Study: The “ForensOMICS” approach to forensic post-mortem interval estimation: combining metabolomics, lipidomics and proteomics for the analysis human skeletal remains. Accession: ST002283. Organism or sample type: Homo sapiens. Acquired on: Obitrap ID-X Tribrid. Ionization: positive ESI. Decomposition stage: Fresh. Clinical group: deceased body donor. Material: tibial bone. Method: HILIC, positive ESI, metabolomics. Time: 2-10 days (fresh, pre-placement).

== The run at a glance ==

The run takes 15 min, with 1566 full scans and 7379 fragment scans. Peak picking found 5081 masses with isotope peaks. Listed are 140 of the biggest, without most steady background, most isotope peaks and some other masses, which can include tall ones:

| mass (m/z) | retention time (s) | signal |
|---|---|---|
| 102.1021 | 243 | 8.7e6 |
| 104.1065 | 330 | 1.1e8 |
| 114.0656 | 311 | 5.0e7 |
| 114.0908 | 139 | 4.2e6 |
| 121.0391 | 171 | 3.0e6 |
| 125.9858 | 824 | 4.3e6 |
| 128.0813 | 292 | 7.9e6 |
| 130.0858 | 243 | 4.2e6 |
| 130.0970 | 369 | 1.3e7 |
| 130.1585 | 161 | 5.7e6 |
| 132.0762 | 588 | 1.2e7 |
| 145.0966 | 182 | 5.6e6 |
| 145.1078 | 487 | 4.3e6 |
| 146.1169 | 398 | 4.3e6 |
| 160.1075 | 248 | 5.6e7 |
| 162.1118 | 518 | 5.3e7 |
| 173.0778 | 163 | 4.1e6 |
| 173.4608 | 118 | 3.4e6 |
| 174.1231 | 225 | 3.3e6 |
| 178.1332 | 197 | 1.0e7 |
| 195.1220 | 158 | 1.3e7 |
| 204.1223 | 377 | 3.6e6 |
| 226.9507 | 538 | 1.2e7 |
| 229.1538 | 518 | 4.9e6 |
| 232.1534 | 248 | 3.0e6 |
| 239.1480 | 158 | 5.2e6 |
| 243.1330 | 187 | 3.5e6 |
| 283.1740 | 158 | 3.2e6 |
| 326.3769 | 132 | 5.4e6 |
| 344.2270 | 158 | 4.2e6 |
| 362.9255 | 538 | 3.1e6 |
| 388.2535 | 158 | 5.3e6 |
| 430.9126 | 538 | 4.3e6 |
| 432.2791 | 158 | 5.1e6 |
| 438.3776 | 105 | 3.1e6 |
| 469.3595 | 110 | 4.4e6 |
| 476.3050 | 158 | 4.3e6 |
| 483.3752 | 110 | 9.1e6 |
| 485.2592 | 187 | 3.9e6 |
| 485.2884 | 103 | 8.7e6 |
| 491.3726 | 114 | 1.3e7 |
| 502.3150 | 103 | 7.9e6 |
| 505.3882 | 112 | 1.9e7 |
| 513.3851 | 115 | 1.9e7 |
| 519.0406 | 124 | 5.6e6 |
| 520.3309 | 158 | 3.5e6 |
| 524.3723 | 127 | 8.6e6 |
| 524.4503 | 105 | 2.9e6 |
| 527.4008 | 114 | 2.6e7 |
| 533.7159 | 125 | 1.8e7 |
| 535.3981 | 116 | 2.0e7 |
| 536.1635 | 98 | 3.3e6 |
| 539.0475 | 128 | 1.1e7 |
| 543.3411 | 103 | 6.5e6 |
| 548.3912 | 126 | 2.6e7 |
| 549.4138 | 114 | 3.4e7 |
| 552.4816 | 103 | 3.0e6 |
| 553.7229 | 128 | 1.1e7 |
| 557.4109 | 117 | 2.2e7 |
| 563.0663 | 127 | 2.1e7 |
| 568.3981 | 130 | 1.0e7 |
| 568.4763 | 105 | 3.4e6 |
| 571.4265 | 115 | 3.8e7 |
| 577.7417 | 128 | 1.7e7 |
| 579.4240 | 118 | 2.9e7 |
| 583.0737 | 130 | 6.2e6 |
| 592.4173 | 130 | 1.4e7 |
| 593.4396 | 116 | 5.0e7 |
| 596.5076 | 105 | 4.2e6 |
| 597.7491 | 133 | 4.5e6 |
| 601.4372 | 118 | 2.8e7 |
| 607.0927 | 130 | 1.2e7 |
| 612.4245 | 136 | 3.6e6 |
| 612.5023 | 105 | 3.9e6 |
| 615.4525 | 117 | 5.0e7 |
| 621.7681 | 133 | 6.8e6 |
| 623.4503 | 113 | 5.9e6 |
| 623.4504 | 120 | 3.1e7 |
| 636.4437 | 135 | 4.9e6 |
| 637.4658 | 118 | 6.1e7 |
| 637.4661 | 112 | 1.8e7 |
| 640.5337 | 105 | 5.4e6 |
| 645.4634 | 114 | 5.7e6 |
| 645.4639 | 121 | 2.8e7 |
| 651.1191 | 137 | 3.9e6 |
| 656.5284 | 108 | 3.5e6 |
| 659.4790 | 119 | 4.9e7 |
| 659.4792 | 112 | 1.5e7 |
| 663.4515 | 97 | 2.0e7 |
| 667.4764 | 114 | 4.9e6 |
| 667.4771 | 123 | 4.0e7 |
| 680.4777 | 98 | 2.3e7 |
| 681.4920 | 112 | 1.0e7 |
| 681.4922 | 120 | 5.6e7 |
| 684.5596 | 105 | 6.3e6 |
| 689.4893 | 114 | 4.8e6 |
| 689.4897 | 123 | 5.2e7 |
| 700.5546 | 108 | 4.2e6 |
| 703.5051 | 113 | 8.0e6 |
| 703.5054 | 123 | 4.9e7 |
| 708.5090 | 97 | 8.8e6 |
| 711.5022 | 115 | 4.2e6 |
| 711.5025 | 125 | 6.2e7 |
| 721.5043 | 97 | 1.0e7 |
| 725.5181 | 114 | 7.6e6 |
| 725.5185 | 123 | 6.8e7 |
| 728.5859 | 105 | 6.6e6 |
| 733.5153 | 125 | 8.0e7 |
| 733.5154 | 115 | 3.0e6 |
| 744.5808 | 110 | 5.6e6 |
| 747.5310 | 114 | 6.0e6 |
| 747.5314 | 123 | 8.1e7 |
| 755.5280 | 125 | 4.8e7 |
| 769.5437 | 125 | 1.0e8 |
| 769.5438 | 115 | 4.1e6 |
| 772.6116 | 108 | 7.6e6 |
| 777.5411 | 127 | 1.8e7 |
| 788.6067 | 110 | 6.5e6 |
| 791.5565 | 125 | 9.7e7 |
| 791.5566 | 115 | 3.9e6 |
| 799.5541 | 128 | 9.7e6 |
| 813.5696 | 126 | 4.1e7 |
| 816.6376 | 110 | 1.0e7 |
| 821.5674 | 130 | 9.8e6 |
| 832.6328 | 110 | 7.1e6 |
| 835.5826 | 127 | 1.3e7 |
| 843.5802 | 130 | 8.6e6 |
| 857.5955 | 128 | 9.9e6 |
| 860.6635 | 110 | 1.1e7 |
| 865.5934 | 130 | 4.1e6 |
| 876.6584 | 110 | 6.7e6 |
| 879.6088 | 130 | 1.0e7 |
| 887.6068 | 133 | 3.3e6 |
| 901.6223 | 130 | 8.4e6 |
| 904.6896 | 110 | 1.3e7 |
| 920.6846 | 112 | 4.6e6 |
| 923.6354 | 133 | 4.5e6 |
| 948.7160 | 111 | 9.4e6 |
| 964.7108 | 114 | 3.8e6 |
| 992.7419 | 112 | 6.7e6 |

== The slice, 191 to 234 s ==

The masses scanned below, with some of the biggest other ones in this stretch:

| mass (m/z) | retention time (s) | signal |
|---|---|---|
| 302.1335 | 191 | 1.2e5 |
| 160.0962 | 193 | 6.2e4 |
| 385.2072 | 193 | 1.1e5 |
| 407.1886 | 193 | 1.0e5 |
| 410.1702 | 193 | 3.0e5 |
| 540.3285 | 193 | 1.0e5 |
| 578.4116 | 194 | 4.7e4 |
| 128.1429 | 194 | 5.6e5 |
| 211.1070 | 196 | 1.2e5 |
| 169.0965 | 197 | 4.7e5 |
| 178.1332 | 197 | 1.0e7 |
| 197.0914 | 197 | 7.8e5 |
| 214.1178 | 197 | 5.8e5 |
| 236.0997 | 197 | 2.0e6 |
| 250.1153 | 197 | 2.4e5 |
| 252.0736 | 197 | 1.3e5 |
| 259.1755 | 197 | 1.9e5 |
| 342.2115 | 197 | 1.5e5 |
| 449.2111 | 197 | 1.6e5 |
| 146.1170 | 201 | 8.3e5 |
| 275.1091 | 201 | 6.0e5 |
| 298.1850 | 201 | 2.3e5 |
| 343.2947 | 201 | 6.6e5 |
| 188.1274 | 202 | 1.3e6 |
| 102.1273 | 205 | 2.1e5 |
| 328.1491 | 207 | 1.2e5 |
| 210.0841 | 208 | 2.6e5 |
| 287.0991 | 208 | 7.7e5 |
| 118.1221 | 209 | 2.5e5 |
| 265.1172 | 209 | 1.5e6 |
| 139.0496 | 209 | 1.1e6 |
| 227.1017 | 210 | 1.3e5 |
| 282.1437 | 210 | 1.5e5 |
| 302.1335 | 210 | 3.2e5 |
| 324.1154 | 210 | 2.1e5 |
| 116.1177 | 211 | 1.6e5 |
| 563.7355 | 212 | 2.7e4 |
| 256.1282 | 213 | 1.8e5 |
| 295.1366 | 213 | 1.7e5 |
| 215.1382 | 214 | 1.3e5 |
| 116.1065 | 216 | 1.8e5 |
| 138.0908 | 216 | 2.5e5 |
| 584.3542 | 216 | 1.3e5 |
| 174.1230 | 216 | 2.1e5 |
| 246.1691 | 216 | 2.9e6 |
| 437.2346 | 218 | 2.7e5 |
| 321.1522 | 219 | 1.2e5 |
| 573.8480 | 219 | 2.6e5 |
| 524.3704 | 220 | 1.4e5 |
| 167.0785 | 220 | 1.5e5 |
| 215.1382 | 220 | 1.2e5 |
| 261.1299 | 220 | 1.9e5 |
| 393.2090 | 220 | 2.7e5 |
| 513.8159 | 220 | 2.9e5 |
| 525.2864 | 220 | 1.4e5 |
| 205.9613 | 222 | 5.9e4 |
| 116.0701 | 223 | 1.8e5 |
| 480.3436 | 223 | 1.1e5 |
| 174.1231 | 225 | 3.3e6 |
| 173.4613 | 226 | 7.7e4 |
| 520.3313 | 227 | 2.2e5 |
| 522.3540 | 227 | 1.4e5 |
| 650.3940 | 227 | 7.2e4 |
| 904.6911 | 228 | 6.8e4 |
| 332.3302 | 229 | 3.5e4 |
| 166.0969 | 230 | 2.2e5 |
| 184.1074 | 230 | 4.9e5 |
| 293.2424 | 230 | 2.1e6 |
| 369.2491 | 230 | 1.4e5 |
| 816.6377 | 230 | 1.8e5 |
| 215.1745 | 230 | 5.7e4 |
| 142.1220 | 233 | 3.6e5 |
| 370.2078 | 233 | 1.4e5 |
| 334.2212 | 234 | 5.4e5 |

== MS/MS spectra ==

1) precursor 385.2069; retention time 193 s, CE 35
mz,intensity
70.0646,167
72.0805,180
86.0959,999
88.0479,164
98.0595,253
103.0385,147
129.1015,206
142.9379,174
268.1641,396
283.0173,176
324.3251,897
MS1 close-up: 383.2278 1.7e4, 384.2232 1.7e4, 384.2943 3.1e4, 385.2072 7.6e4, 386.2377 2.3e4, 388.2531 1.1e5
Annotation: Unassigned.

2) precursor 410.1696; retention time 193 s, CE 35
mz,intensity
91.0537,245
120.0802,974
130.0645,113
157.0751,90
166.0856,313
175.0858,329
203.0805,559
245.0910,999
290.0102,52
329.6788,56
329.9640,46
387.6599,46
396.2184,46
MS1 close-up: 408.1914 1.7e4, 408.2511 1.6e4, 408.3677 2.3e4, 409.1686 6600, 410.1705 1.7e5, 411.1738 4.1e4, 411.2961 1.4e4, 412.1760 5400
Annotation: Ion C22H24N3O5+, likely [M+H]+ of C22H23N3O5; structure open. (p = 0.81).
Candidates for C22H23N3O5 [M+H]+, with the chance of each:
O=C(CC1NC(=O)C(Cc2ccccc2)NC1=O)NC(Cc1ccccc1)C(=O)O (in silico), p=0.17
none of these, p=0.83
Peaks:
91.0537 C7H7+
120.0802 C8H10N+
130.0645 C9H8N+
157.0751 C10H9N2+
166.0856 C9H12NO2+
175.0858 C10H11N2O+
203.0805 C11H11N2O2+
245.0910 C13H13N2O3+

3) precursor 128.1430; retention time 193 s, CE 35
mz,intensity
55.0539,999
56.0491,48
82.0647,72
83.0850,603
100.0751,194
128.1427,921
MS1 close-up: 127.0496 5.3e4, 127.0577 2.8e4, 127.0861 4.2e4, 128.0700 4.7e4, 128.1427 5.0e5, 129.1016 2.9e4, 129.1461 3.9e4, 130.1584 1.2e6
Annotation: Ion formula C8H18N+; adduct and structure open. (p = 1.00). Class: Organonitrogen compounds.
Peaks:
55.0539 C4H7+ (loss of C4H11N)
56.0491 C3H6N+ (loss of C5H12)
83.0850 C6H11+ (loss of C2H7N)
128.1427 C8H18N+ (precursor)

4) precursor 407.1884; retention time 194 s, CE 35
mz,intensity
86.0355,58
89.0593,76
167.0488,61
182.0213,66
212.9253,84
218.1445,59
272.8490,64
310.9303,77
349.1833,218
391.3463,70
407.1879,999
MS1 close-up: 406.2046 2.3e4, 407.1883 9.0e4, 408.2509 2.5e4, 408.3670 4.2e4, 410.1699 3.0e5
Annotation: Ion C17H28N4NaO6+, likely [M+Na]+ of C17H28N4O6; structure open. A better scan would help confirm this. (p = 0.73).
Peaks:
89.0593 C4H9O2+
167.0488 C12H7O+
349.1833 C15H26N4NaO4+ (loss of C2H2O2)
407.1879 C17H28N4NaO6+ (precursor)

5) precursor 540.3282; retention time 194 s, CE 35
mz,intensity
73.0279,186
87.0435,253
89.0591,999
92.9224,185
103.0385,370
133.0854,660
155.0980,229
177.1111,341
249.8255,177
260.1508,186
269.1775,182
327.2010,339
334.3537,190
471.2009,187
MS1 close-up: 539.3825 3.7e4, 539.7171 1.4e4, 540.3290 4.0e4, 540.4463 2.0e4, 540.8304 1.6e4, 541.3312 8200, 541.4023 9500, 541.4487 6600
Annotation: Unassigned. The spectrum may be mixed.

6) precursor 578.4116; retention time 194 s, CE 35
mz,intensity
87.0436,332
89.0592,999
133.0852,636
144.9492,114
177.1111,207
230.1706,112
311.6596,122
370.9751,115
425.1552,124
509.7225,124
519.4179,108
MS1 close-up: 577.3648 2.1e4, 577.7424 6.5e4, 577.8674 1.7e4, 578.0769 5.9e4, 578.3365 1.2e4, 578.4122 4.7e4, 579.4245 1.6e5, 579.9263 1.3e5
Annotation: No confident match or formula. The spectrum may be mixed.

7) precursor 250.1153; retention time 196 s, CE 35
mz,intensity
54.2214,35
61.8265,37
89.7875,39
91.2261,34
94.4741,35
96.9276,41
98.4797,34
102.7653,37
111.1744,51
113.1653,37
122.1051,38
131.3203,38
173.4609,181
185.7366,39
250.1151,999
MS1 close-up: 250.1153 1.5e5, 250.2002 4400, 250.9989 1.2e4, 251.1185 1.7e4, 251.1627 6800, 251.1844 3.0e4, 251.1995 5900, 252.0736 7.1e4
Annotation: Ion formula C10H17N3NaO3+; adduct and structure open. Another ion of the same compound would help confirm this.

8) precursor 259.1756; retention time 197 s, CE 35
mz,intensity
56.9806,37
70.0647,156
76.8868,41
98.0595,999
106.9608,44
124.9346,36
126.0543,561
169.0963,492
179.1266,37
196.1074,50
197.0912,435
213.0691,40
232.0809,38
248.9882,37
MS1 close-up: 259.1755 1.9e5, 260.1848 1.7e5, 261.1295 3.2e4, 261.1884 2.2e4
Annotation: Tentative composition C11H23N4O3+. (p = 0.77).
Peaks:
70.0647 C4H8N+
98.0595 C5H8NO+
126.0543 C6H8NO2+
169.0963 C8H13N2O2+ (loss of C3H10N2O)
196.1074 C9H14N3O2+

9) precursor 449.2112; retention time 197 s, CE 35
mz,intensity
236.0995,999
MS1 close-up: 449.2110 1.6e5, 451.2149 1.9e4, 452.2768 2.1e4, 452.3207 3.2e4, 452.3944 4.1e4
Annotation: Formula candidates: C19H33N2O10+ 0.29.

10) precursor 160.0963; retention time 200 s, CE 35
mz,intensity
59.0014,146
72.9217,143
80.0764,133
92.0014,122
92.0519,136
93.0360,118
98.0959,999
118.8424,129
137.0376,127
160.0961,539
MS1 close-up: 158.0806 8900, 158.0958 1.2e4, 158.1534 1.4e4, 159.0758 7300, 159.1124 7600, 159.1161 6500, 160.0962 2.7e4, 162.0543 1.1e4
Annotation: Tentative composition C7H14NO3+.

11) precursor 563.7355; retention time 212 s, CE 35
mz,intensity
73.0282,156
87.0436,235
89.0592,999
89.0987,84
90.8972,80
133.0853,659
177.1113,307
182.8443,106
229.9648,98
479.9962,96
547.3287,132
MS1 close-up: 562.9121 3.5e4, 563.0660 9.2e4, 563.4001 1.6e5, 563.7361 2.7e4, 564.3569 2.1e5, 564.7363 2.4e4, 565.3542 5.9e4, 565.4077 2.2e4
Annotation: Unassigned. The spectrum may be mixed.

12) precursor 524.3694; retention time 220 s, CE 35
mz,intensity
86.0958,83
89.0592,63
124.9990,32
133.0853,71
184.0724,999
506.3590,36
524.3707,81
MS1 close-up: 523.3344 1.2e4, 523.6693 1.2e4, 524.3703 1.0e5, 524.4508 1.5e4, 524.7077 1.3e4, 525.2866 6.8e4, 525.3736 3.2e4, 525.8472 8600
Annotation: Ion formula C26H55NO7P+; adduct and structure open. (p = 1.00). Class: Glycerophospholipids.
Peaks:
86.0958 C5H12N+
184.0724 C5H15NO4P+
524.3707 C26H55NO7P+ (precursor)

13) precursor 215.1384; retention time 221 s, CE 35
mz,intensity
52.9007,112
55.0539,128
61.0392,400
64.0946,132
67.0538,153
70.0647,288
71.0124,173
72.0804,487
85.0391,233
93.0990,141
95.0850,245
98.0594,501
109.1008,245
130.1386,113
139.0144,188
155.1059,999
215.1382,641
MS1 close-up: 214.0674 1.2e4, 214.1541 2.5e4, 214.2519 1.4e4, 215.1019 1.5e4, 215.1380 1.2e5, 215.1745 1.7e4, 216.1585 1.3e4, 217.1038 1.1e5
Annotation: Ion C10H19N2O3+, likely [M+H]+ of C10H18N2O3; structure open. (p = 0.94).
Candidates for C10H18N2O3 [M+H]+, with the chance of each:
Dethiobiotin, CC1NC(=O)NC1CCCCCC(=O)O, p=0.35
COC(=O)CC1NC(=O)NC1CC(C)C, p=0.05
CCCCCCC(=O)CC(=O)NC(N)=O (in silico), p=0.04
none of these, p=0.56
Peaks:
55.0539 C4H7+
67.0538 C5H7+
70.0647 C4H8N+
71.0124 C3H3O2+
72.0804 C4H10N+
85.0391 C3H5N2O+
95.0850 C7H11+
98.0594 C5H8NO+
109.1008 C8H13+
155.1059 C9H15O2+ (loss of CH4N2O)
215.1382 C10H19N2O3+ (precursor)

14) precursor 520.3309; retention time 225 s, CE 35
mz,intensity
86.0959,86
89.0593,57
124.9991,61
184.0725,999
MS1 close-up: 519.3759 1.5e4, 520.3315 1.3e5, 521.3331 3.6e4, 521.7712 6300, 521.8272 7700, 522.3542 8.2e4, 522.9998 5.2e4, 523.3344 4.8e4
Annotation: No annotation.

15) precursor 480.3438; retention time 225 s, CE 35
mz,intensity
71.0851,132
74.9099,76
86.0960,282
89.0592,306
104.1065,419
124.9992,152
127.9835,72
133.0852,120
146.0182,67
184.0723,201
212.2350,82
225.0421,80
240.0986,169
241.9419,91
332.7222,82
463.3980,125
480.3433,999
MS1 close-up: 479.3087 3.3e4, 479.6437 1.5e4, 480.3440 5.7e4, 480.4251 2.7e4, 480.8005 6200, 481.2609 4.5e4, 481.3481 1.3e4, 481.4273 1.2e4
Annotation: Ion C24H51NO6P+, likely [M+H]+ of C24H50NO6P; structure open. (p = 0.77).
Peaks:
71.0851 C5H11+
86.0960 C5H12N+
104.1065 C5H14NO+
124.9992 C2H6O4P+
184.0723 C5H15NO4P+
240.0986 C8H19NO5P+
480.3433 C24H51NO6P+ (precursor)

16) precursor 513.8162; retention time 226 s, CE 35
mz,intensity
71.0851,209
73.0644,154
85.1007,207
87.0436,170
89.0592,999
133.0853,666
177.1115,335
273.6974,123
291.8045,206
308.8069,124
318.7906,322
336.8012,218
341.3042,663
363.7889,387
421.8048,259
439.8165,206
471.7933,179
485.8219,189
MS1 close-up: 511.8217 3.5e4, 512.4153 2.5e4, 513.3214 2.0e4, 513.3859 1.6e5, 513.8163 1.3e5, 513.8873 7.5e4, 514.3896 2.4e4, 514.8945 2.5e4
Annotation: Reads as inorganic or metal-containing ion. (p = 0.80) The spectrum may be mixed.

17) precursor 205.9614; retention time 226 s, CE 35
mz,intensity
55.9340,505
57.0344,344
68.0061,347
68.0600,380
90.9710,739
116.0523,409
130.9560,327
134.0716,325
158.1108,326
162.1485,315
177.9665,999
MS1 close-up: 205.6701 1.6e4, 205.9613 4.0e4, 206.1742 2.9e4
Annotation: Reads as inorganic or metal-containing ion. A better scan would help confirm this. (p = 0.78) The spectrum may be mixed.

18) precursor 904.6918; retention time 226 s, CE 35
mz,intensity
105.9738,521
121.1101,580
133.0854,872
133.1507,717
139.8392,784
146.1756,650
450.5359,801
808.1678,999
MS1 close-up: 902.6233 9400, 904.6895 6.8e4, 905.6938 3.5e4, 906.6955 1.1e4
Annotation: Tentative composition C46H98NO15+. A better scan would help confirm this. Some main peaks are unassigned, so the spectrum may be mixed.

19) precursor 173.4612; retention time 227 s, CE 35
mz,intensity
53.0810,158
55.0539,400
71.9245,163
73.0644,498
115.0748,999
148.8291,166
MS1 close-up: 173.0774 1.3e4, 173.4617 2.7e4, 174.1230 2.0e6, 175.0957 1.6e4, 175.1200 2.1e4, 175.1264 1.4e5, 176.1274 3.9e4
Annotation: Unknown.

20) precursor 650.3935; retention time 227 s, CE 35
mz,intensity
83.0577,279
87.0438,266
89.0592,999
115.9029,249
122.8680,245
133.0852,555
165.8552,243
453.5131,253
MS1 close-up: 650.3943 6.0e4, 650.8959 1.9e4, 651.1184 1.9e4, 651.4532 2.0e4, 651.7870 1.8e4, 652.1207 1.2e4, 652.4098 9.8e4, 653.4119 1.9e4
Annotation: Tentative composition C28H60NO15+. (p = 0.63).
Peaks:
87.0438 C4H7O2+
89.0592 C4H9O2+
133.0852 C6H13O3+

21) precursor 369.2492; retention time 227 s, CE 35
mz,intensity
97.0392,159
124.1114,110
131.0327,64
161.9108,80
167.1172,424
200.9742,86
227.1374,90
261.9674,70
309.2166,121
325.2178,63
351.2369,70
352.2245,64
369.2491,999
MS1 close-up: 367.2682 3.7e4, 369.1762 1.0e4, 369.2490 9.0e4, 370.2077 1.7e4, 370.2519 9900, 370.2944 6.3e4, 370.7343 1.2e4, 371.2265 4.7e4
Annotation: Formula candidates: C18H33N4O4+ 0.66. Top candidate: [M+H]+ of C18H32N4O4. Assuming C18H33N4O4+: peaks explained: 351.2369 C18H31N4O3+, 309.2166 C17H29N2O3+, 227.1374 C11H19N2O3+, 167.1172 C9H15N2O+, 131.0327 C5H7O4+, 124.1114 C8H14N+, 97.0392 C4H5N2O+.

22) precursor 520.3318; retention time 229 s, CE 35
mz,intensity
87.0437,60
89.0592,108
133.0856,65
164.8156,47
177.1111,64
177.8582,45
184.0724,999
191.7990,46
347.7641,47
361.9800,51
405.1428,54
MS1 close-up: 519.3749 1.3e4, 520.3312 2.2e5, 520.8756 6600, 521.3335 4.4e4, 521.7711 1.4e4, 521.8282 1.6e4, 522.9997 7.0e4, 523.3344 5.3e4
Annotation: Not annotated.

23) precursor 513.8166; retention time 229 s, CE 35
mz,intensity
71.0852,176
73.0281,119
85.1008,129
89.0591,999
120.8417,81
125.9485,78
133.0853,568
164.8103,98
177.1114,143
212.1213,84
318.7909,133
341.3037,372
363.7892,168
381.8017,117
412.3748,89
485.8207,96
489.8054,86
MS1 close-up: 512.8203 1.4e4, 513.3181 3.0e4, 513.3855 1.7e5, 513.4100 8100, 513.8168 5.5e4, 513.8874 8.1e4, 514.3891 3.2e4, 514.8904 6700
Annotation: Reads as inorganic or metal-containing ion. A better scan would help confirm this. (p = 0.78) The spectrum may be mixed.

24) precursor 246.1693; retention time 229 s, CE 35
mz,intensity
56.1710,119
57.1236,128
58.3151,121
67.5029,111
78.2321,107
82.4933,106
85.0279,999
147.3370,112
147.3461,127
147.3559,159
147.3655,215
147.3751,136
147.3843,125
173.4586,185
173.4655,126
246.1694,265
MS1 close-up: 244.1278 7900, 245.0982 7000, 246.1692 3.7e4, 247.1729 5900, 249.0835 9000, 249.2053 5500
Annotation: Ion formula C12H24NO4+; adduct and structure open. A better scan would help confirm this. Some main peaks are unassigned, so the spectrum may be mixed.

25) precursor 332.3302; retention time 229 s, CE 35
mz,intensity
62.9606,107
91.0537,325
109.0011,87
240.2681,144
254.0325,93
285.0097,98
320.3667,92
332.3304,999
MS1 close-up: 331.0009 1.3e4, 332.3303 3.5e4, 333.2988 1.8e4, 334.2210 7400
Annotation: Tentatively Benzyl-dimethyl-tetradecylammonium, CCCCCCCCCCCCCC[N+](C)(C)Cc1ccccc1 or a related isomer (C23H42N, [M]+).

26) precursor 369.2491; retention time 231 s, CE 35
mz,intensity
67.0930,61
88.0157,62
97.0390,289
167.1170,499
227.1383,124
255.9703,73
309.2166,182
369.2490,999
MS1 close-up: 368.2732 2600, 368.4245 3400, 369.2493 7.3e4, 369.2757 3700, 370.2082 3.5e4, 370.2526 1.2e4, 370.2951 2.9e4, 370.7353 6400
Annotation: Formula candidates: C18H33N4O4+ 0.09.

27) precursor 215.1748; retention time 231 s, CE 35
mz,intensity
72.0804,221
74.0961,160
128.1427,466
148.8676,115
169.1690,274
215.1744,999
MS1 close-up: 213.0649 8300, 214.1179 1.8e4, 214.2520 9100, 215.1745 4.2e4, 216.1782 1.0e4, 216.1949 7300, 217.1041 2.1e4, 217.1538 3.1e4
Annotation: Ion C11H23N2O2+, likely [M+H]+ of C11H22N2O2; structure open. (p = 0.82).
Peaks:
72.0804 C4H10N+
74.0961 C4H12N+
128.1427 C8H18N+ (loss of C3H5NO2)
169.1690 C10H21N2+ (loss of CH2O2)
215.1744 C11H23N2O2+ (precursor)

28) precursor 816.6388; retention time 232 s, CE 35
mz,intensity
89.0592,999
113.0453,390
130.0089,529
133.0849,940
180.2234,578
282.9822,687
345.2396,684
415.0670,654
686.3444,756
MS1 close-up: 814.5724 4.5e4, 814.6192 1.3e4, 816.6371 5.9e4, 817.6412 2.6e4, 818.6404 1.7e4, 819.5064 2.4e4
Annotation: Tentative composition C42H90NO13+. A better scan would help confirm this.

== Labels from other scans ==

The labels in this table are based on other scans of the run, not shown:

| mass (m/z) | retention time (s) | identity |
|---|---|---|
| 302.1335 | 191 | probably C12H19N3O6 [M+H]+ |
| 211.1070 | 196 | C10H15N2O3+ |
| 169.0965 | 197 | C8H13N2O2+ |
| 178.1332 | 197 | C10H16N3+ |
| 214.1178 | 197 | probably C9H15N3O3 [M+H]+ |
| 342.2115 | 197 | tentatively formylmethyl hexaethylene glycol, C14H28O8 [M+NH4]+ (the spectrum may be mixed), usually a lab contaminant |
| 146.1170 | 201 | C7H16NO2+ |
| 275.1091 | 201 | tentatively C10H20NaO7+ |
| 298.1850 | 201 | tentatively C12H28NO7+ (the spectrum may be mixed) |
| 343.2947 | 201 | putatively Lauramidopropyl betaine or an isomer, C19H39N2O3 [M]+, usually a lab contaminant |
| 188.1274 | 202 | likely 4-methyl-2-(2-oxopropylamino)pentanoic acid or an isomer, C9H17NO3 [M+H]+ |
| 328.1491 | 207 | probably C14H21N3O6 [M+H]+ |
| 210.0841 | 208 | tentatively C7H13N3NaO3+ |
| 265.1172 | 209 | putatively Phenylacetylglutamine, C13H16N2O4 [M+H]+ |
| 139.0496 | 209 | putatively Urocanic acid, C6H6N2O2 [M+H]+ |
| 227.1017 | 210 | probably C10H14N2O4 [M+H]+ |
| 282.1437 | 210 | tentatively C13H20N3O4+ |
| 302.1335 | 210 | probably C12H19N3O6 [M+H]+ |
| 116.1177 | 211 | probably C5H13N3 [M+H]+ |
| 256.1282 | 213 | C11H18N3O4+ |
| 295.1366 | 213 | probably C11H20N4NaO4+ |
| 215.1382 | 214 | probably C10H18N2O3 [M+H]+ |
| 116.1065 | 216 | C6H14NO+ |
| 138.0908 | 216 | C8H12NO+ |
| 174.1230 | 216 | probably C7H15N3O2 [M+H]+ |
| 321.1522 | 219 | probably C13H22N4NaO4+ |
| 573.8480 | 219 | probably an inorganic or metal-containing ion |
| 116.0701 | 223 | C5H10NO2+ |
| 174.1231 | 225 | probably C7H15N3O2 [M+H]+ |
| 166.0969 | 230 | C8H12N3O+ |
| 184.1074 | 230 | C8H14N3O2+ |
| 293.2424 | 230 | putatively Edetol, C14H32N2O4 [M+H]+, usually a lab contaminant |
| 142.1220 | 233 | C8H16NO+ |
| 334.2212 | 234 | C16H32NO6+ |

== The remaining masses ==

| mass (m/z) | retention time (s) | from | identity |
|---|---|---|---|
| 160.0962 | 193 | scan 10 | tentatively C7H14NO3+ |
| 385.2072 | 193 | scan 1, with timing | probably [M+H]+ of the molecule that gives 407.1886 (C17H28N4O6) |
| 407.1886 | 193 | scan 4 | probably C17H28N4O6 [M+Na]+ |
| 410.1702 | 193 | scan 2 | probably C22H23N3O5 [M+H]+ |
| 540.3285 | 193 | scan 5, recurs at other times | unlabelled (perhaps background, or a peak's tail) |
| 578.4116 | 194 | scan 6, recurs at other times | unlabelled (perhaps background, or a peak's tail) |
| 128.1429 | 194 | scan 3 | C8H18N+ |
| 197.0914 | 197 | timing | probably [M+H-NH3]+ of the molecule that gives 214.1178 (C9H15N3O3) |
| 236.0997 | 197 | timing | probably [M+Na]+ of the molecule that gives 214.1178 (C9H15N3O3) |
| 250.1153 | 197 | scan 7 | probably C10H17N3NaO3+ |
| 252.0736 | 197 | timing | probably [M+K]+ of the molecule that gives 214.1178 (C9H15N3O3) |
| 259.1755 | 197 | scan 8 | tentatively C11H23N4O3+ |
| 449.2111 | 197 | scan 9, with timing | probably [2M+Na]+ of the molecule that gives 214.1178 (C9H15N3O3) |
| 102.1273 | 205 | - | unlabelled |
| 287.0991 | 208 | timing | probably [M+Na]+ of the molecule that gives 265.1172 (putatively Phenylacetylglutamine) |
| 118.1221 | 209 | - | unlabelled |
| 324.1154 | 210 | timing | probably [M+Na]+ of the molecule that gives 302.1335 (C12H19N3O6) |
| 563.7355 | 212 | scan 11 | unlabelled |
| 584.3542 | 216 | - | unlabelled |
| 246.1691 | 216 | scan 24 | probably C12H24NO4+ (the spectrum may be mixed) |
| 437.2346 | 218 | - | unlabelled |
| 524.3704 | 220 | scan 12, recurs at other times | C26H55NO7P+ (perhaps background, or a peak's tail) |
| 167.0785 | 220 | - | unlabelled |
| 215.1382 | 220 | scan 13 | probably C10H18N2O3 [M+H]+ |
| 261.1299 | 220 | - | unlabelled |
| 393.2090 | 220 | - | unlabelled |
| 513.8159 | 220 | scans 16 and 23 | probably an inorganic or metal-containing ion |
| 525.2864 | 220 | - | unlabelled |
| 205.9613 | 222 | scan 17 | probably an inorganic or metal-containing ion |
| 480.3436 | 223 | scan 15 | probably C24H50NO6P [M+H]+ |
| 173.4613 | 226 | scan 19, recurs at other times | unlabelled (perhaps background, or a peak's tail) |
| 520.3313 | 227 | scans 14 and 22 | unlabelled |
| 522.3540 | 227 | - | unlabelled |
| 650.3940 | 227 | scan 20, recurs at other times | tentatively C28H60NO15+ (perhaps background, or a peak's tail) |
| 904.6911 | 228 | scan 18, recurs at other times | tentatively C46H98NO15+ (the spectrum may be mixed) (perhaps background, or a peak's tail) |
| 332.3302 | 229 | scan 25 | tentatively Benzyl-dimethyl-tetradecylammonium or an isomer, C23H42N [M]+, usually a lab contaminant |
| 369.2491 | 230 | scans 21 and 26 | unlabelled |
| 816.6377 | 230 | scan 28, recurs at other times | tentatively C42H90NO13+ (perhaps background, or a peak's tail) |
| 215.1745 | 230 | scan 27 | probably C11H22N2O2 [M+H]+ |
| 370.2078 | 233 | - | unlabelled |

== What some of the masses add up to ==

- At 193 s, 2 masses probably come from one molecule, C17H28N4O6: 407.1886 [M+Na]+ and 385.2072 [M+H]+.
- At 197 s, 5 masses probably come from one molecule, C9H15N3O3: 214.1178 [M+H]+, 236.0997 [M+Na]+, 252.0736 [M+K]+, 449.2111 [2M+Na]+ and 197.0914 [M+H-NH3]+.
- At 209 s, 2 masses probably come from one molecule, putatively Phenylacetylglutamine (C13H16N2O4): 265.1172 [M+H]+ and 287.0991 [M+Na]+.
- At 210 s, 2 masses probably come from one molecule, C12H19N3O6: 302.1335 [M+H]+ and 324.1154 [M+Na]+.